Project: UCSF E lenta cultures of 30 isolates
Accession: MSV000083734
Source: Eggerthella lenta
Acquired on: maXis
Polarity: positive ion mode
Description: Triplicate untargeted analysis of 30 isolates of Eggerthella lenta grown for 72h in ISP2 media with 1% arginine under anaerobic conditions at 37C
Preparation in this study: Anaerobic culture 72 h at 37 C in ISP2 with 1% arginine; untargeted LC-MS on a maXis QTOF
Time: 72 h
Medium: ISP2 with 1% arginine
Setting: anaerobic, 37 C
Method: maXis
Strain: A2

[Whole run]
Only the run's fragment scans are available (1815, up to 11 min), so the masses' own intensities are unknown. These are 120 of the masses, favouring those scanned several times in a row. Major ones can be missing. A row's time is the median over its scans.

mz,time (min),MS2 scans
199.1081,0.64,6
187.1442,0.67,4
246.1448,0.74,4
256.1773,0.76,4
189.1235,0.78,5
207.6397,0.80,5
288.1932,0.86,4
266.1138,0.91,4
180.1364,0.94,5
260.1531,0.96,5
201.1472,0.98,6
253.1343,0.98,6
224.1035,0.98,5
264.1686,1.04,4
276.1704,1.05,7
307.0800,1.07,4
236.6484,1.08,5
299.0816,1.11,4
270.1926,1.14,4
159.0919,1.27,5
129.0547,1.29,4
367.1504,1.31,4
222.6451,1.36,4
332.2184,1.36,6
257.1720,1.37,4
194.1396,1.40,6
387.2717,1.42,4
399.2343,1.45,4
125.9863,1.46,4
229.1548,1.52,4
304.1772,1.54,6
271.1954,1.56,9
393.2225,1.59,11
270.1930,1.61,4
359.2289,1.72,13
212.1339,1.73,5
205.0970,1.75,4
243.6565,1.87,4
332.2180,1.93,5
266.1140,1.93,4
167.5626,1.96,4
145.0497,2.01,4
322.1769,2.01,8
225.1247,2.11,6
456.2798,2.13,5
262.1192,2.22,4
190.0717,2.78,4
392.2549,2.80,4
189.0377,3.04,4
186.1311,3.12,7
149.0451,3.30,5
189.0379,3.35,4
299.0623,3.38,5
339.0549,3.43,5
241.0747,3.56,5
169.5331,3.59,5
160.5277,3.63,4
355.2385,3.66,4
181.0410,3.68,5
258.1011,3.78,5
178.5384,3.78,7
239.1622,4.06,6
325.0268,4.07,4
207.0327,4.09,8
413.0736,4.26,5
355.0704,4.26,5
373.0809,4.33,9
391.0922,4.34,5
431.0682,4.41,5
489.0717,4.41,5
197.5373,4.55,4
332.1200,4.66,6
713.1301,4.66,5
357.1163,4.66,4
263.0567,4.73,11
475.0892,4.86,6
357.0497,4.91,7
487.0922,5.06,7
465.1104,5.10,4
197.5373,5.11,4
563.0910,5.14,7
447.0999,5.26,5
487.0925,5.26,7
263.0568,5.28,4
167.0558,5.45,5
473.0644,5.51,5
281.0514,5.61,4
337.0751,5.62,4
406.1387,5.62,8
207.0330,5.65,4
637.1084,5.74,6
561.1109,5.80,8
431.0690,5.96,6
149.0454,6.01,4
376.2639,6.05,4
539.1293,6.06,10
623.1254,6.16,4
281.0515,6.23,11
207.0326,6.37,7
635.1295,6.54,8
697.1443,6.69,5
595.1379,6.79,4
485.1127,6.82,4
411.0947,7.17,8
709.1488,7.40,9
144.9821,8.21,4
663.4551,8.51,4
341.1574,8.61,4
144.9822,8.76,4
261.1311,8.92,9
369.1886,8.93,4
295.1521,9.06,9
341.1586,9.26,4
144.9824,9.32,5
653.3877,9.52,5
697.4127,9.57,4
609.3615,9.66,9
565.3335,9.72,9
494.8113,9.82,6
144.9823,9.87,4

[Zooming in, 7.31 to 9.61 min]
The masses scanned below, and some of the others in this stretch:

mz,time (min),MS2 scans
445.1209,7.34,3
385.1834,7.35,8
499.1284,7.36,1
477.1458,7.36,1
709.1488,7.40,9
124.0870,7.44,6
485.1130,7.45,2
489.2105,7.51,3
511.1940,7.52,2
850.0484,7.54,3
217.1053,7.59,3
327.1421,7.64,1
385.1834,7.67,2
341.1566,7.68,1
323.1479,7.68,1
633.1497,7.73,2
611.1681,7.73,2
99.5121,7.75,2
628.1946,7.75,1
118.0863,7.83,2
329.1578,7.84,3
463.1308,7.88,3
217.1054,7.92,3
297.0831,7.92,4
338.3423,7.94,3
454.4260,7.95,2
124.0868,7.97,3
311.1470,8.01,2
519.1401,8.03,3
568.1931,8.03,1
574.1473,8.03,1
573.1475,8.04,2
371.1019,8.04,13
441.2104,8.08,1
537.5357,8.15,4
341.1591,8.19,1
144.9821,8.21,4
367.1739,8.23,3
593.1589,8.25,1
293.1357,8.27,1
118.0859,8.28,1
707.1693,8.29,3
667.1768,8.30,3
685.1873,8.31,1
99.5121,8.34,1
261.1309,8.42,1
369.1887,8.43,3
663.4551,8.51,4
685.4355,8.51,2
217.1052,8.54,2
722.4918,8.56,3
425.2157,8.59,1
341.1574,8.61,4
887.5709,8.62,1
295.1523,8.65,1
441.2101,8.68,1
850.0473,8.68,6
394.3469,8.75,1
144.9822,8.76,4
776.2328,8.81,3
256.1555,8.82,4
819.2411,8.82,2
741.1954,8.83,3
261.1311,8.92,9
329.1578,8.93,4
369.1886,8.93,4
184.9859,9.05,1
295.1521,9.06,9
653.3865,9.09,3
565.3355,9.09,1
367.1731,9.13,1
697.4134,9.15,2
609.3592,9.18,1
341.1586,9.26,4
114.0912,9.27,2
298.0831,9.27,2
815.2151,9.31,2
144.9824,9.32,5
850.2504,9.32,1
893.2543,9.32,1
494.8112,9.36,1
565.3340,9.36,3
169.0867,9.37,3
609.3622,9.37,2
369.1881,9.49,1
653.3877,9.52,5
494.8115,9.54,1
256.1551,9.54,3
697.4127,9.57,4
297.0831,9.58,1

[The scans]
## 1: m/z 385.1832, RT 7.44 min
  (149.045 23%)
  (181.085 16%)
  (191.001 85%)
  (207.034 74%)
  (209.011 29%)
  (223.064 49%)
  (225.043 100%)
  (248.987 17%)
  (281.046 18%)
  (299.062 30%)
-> Reads as siloxane background ion.

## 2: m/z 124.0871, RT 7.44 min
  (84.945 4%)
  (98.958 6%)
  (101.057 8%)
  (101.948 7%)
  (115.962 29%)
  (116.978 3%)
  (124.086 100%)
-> Ion formula probably C6H10N3+. This scan alone may not settle the call.

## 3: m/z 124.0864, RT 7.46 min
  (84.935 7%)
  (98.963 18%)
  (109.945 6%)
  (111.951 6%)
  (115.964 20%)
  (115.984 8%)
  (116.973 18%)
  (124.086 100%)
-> Composition C6H10N3+; not identified further. This scan alone may not settle the call.

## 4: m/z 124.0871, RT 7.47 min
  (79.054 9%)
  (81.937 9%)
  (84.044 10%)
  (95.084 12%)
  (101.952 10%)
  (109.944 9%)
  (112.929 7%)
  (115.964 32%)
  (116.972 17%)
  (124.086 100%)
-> Ion formula probably C6H10N3+.

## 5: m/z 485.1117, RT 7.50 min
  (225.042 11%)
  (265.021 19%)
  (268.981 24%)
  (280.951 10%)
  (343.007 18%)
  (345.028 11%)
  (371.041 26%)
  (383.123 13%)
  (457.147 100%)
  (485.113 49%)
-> Ion formula probably C23H21F3N2NaO3S+. Another ion of the same compound would help confirm this.

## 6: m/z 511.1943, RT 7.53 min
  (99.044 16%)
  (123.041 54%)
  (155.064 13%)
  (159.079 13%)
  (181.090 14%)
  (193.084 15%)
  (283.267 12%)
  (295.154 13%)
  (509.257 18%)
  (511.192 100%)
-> Ion formula probably C26H32NaO9+.

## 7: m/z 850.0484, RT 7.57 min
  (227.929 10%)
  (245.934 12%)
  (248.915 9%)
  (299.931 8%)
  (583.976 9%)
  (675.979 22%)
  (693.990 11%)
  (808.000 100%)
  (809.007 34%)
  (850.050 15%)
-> Precursor loses C3H6 to 808.000.

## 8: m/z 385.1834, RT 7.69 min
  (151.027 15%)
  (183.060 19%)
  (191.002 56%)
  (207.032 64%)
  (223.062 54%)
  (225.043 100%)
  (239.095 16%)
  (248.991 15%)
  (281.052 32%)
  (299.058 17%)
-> Unknown.

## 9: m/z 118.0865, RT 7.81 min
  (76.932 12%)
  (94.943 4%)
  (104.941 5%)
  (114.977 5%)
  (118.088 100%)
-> Composition C5H12NO2+; not identified further. This scan alone may not settle the call.

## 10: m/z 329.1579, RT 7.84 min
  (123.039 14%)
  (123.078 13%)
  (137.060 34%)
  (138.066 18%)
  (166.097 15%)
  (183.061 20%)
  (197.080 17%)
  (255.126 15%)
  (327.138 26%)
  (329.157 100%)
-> Ion formula probably C14H26NaO7+. Another ion of the same compound would help confirm this.

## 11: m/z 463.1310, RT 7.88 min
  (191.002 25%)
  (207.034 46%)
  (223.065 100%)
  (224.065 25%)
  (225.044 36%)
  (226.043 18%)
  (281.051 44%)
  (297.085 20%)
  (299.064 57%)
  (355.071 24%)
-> Unknown.

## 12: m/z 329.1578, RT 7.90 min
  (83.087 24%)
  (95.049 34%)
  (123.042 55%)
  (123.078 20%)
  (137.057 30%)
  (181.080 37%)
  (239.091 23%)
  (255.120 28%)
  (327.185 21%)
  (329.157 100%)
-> Ion formula probably C14H26NaO7+. Another ion of the same compound would help confirm this.

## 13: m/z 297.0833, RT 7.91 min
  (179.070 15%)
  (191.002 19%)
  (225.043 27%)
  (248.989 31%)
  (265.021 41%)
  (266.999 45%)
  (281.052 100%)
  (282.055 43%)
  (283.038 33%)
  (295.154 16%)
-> Reads as siloxane background ion.

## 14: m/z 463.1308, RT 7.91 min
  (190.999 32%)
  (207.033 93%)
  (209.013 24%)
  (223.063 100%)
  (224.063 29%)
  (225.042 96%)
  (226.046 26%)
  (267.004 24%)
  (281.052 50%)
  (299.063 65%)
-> Unknown.

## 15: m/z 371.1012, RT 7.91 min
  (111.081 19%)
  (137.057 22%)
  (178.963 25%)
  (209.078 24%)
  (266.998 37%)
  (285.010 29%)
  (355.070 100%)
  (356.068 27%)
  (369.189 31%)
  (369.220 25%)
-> Reads as siloxane background ion.

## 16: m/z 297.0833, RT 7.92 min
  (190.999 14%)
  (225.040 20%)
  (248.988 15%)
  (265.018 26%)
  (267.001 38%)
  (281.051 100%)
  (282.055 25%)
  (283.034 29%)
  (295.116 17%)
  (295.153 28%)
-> Reads as siloxane background ion.

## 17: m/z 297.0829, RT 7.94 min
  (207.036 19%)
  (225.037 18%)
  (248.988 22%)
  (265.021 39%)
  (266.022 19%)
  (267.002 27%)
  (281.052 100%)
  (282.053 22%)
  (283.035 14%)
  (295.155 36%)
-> Ion formula probably C12H13F3N2NaO2+. This scan alone may not settle the call. Much of the strong signal is not assigned to this ion.

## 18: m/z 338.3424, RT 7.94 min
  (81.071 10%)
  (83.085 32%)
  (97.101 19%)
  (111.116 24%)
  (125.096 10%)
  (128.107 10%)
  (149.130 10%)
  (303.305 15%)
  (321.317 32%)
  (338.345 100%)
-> Candidate ion formulas, none certain: C22H44NO+, score 0.87. If right, neutral C22H43NO, [M+H]+. Under C22H44NO+: fragments: 321.317 C22H41O+, 303.305 C22H39+, 128.107 C7H14NO+, 125.096 C8H13O+, 111.116 C8H15+, 97.101 C7H13+, 83.085 C6H11+. Precursor loses NH3 to 321.317, H2O + NH3 to 303.305.

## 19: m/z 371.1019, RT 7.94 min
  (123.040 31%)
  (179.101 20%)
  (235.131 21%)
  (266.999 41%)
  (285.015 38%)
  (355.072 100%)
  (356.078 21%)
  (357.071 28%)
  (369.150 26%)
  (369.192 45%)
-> Reads as siloxane background ion.

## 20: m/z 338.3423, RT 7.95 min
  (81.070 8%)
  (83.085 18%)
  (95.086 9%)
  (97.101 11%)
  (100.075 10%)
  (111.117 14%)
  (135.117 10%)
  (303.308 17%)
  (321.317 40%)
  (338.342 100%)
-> A weak lead: FA 22:1 amide, C22H43NO, [M+H]+.
Annotated peaks: 81.070: C6H9+ | 83.085: C6H11+ | 95.086: C7H11+ | 97.101: C7H13+ | 100.075: C5H10NO+ | 111.117: C8H15+ | 135.117: C10H15+ | 321.317: C22H41O+ (NH3 lost) | 338.342: C22H44NO+ precursor

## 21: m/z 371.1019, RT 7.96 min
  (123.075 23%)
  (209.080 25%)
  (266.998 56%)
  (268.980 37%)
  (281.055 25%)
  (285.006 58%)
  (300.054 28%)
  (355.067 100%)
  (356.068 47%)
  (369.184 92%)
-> No confident match or formula.

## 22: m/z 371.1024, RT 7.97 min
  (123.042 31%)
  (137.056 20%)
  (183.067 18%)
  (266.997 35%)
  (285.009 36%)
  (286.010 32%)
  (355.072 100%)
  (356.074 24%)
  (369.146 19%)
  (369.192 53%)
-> Unknown.

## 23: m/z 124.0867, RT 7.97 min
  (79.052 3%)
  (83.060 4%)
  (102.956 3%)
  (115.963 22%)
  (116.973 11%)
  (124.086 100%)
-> Ion formula probably C6H10N3+.

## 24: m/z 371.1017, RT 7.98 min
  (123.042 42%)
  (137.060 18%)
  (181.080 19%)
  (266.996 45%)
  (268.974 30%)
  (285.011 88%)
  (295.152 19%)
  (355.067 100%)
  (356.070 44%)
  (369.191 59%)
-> Reads as siloxane background ion.

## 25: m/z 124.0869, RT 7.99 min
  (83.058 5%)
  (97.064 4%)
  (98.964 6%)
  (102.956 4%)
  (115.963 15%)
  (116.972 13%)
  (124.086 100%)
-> Reads as inorganic or metal-containing ion.

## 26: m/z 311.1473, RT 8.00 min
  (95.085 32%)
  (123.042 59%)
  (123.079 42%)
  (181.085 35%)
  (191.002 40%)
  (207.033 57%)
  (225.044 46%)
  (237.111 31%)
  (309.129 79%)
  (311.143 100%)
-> Not annotated.

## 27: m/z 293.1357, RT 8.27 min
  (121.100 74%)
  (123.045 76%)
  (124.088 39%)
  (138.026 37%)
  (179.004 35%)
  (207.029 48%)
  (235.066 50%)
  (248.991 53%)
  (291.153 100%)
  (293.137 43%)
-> By mass alone: 123.045 C7H7O2+.

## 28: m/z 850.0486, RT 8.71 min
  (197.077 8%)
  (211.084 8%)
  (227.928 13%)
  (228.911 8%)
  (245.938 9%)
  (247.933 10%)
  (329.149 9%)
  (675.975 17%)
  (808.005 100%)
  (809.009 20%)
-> Precursor loses C3H6 to 808.005.

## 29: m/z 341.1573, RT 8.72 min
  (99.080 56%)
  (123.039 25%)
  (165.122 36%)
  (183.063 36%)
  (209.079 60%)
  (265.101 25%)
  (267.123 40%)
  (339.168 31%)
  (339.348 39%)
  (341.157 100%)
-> Ion formula probably C15H26NaO7+. This spectrum alone may not be enough to confirm it.
Annotated peaks: 99.080: C6H11O+ | 183.063: C7H12NaO4+ | 209.079: C9H14NaO4+ | 267.123: C14H19O5+ | 341.157: C15H26NaO7+ precursor

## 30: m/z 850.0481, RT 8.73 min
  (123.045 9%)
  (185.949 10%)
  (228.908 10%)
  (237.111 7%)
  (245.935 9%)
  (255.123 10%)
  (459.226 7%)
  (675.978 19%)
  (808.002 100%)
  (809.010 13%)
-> Precursor loses C3H6 to 808.002. By mass alone: 123.045 C7H7O2+.

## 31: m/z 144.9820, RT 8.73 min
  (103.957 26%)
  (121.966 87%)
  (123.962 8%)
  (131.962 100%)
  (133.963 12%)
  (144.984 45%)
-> Reads as inorganic or metal-containing ion.

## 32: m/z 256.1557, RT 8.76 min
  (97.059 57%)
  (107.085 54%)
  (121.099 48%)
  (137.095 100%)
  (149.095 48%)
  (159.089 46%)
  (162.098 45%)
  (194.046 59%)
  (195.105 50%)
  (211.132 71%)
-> Ion formula probably C13H22NO4+. This scan alone may not settle the call.

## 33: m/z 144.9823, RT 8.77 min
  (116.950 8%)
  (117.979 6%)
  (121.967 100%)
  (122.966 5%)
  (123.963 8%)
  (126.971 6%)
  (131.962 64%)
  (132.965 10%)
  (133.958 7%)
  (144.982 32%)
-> Reads as inorganic or metal-containing ion.

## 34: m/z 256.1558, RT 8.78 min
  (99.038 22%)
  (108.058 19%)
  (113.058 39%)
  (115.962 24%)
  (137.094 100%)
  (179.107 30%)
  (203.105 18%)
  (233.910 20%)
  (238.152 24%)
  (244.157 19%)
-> Ion formula probably C13H22NO4+. This scan alone may not settle the call. Much of the strong signal is not assigned to this ion.

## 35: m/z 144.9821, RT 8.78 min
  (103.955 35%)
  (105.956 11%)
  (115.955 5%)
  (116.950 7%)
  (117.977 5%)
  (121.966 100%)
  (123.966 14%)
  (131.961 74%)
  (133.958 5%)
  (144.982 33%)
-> Reads as inorganic or metal-containing ion.

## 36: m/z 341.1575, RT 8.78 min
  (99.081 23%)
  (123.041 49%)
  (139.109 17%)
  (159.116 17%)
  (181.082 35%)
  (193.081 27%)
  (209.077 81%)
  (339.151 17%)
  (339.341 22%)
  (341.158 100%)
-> By mass alone: 99.081 C6H11O+.

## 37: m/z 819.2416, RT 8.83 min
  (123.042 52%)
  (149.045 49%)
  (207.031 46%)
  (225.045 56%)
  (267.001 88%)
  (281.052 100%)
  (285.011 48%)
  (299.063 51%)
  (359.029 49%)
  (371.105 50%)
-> Unknown.

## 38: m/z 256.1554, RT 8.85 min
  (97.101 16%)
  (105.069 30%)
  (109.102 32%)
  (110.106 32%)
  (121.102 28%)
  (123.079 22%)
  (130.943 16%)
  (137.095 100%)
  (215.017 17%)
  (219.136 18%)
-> Ion formula probably C13H22NO4+. This scan alone may not settle the call.

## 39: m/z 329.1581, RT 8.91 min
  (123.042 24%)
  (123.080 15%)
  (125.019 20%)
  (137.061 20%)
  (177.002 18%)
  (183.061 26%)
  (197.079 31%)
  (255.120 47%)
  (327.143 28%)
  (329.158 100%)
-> Ion formula probably C14H26NaO7+. Another ion of the same compound would help confirm this.

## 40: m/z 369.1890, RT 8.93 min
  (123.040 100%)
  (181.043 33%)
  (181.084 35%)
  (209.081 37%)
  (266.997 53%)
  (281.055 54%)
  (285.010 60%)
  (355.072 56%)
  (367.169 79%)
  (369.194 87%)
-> Unknown.

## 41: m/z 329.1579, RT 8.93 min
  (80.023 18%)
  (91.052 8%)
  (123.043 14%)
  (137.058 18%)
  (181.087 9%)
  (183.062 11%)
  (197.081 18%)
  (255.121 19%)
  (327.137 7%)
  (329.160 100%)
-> Ion formula probably C14H26NaO7+. Another ion of the same compound would help confirm this.

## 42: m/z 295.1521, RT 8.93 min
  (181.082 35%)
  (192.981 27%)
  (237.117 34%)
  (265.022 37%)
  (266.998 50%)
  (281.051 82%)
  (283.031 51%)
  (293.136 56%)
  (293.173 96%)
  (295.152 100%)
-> Unassigned.

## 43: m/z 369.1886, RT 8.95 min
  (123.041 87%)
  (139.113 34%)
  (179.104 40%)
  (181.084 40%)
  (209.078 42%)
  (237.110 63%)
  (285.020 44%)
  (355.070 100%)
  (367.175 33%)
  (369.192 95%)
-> By mass alone: 139.113 C9H15O+.

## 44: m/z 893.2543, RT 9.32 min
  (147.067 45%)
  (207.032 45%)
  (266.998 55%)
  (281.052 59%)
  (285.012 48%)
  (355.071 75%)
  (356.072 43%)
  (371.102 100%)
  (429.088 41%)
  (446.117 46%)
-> Not annotated.

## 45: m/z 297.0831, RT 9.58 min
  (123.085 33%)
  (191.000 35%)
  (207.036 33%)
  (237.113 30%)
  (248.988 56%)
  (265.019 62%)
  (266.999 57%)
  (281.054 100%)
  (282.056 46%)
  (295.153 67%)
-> Ion formula probably C12H13F3N2NaO2+. Much of the strong signal is not assigned to this ion.

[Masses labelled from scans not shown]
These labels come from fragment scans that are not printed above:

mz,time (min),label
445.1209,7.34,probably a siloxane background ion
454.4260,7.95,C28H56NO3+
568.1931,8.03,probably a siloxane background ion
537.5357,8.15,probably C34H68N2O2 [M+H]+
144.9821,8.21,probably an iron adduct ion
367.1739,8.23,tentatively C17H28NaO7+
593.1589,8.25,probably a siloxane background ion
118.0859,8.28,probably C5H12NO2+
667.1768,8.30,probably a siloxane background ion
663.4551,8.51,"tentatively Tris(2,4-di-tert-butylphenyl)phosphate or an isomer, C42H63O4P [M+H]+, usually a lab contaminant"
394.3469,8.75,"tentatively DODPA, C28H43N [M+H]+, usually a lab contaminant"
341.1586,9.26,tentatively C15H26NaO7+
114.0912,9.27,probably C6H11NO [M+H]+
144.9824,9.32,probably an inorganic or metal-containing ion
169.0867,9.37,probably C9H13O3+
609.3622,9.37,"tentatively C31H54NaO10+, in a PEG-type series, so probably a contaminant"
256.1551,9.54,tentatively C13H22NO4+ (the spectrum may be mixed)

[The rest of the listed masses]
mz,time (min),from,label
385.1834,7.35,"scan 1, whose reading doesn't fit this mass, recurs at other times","unlabelled (perhaps background, or a peak's tail)"
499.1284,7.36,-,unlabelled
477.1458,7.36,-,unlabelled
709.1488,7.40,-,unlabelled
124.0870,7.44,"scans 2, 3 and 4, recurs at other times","tentatively C6H10N3+ (perhaps background, or a peak's tail)"
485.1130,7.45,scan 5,tentatively C23H21F3N2NaO3S+
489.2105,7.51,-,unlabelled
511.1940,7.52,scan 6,tentatively C26H32NaO9+
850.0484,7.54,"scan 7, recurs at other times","unlabelled (perhaps background, or a peak's tail)"
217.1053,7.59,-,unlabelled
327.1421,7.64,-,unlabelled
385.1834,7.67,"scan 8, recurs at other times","unlabelled (perhaps background, or a peak's tail)"
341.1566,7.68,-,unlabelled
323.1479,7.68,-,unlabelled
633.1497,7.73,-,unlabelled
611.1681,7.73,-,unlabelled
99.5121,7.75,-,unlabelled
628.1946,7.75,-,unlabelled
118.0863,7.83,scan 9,probably C5H12NO2+
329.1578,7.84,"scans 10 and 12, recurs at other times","tentatively C14H26NaO7+ (perhaps background, or a peak's tail)"
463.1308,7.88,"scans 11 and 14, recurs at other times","unlabelled (perhaps background, or a peak's tail)"
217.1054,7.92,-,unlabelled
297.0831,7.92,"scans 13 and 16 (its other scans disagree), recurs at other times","probably a siloxane background ion (perhaps background, or a peak's tail)"
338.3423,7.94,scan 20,"tentatively FA 22:1 amide, C22H43NO [M+H]+, usually a lab contaminant"
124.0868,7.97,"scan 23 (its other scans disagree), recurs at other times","tentatively C6H10N3+ (perhaps background, or a peak's tail)"
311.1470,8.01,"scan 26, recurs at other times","unlabelled (perhaps background, or a peak's tail)"
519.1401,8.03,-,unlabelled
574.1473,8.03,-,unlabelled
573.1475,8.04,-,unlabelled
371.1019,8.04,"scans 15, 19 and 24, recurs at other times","probably a siloxane background ion (perhaps background, or a peak's tail)"
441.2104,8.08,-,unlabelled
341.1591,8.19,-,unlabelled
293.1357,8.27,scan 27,unlabelled
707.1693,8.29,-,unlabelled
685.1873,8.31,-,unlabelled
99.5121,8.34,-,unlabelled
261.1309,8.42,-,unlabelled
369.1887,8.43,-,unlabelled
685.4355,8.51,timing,"probably [M+Na]+ of the molecule that gives 663.4551 (tentatively Tris(2,4-di-tert-butylphenyl)phosphate or an isomer), usually a lab contaminant"
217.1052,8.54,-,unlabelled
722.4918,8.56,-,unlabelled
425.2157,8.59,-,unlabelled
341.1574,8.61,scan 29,tentatively C15H26NaO7+
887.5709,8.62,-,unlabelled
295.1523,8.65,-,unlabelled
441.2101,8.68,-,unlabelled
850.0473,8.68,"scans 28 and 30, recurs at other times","unlabelled (perhaps background, or a peak's tail)"
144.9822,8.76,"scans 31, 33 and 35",probably an inorganic or metal-containing ion
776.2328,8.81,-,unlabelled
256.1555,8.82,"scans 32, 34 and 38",tentatively C13H22NO4+
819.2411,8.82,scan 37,unlabelled
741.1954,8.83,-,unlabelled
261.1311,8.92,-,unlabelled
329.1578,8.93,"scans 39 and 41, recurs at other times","tentatively C14H26NaO7+ (perhaps background, or a peak's tail)"
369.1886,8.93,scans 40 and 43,unlabelled
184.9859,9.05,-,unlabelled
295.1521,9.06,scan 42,unlabelled
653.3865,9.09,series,"probably an ethoxylated polymer, one of a series with steps of C2H4O"
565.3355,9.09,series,"probably an ethoxylated polymer, one of a series with steps of C2H4O"
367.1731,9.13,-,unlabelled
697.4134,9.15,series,"probably an ethoxylated polymer, one of a series with steps of C2H4O"
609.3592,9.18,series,"probably an ethoxylated polymer, one of a series with steps of C2H4O"
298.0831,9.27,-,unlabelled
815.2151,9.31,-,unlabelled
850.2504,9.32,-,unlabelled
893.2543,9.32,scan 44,unlabelled
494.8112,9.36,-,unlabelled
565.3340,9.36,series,"probably an ethoxylated polymer, one of a series with steps of C2H4O"
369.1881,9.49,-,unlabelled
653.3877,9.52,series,"probably an ethoxylated polymer, one of a series with steps of C2H4O"
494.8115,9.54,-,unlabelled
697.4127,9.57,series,"probably an ethoxylated polymer, one of a series with steps of C2H4O"
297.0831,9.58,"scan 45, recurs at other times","tentatively C12H13F3N2NaO2+ (the spectrum may be mixed) (perhaps background, or a peak's tail)"

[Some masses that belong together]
- At 8.51 min, 2 masses probably come from one molecule, tentatively Tris(2,4-di-tert-butylphenyl)phosphate or an isomer (C42H63O4P), usually a lab contaminant: 663.4551 [M+H]+ and 685.4355 [M+Na]+.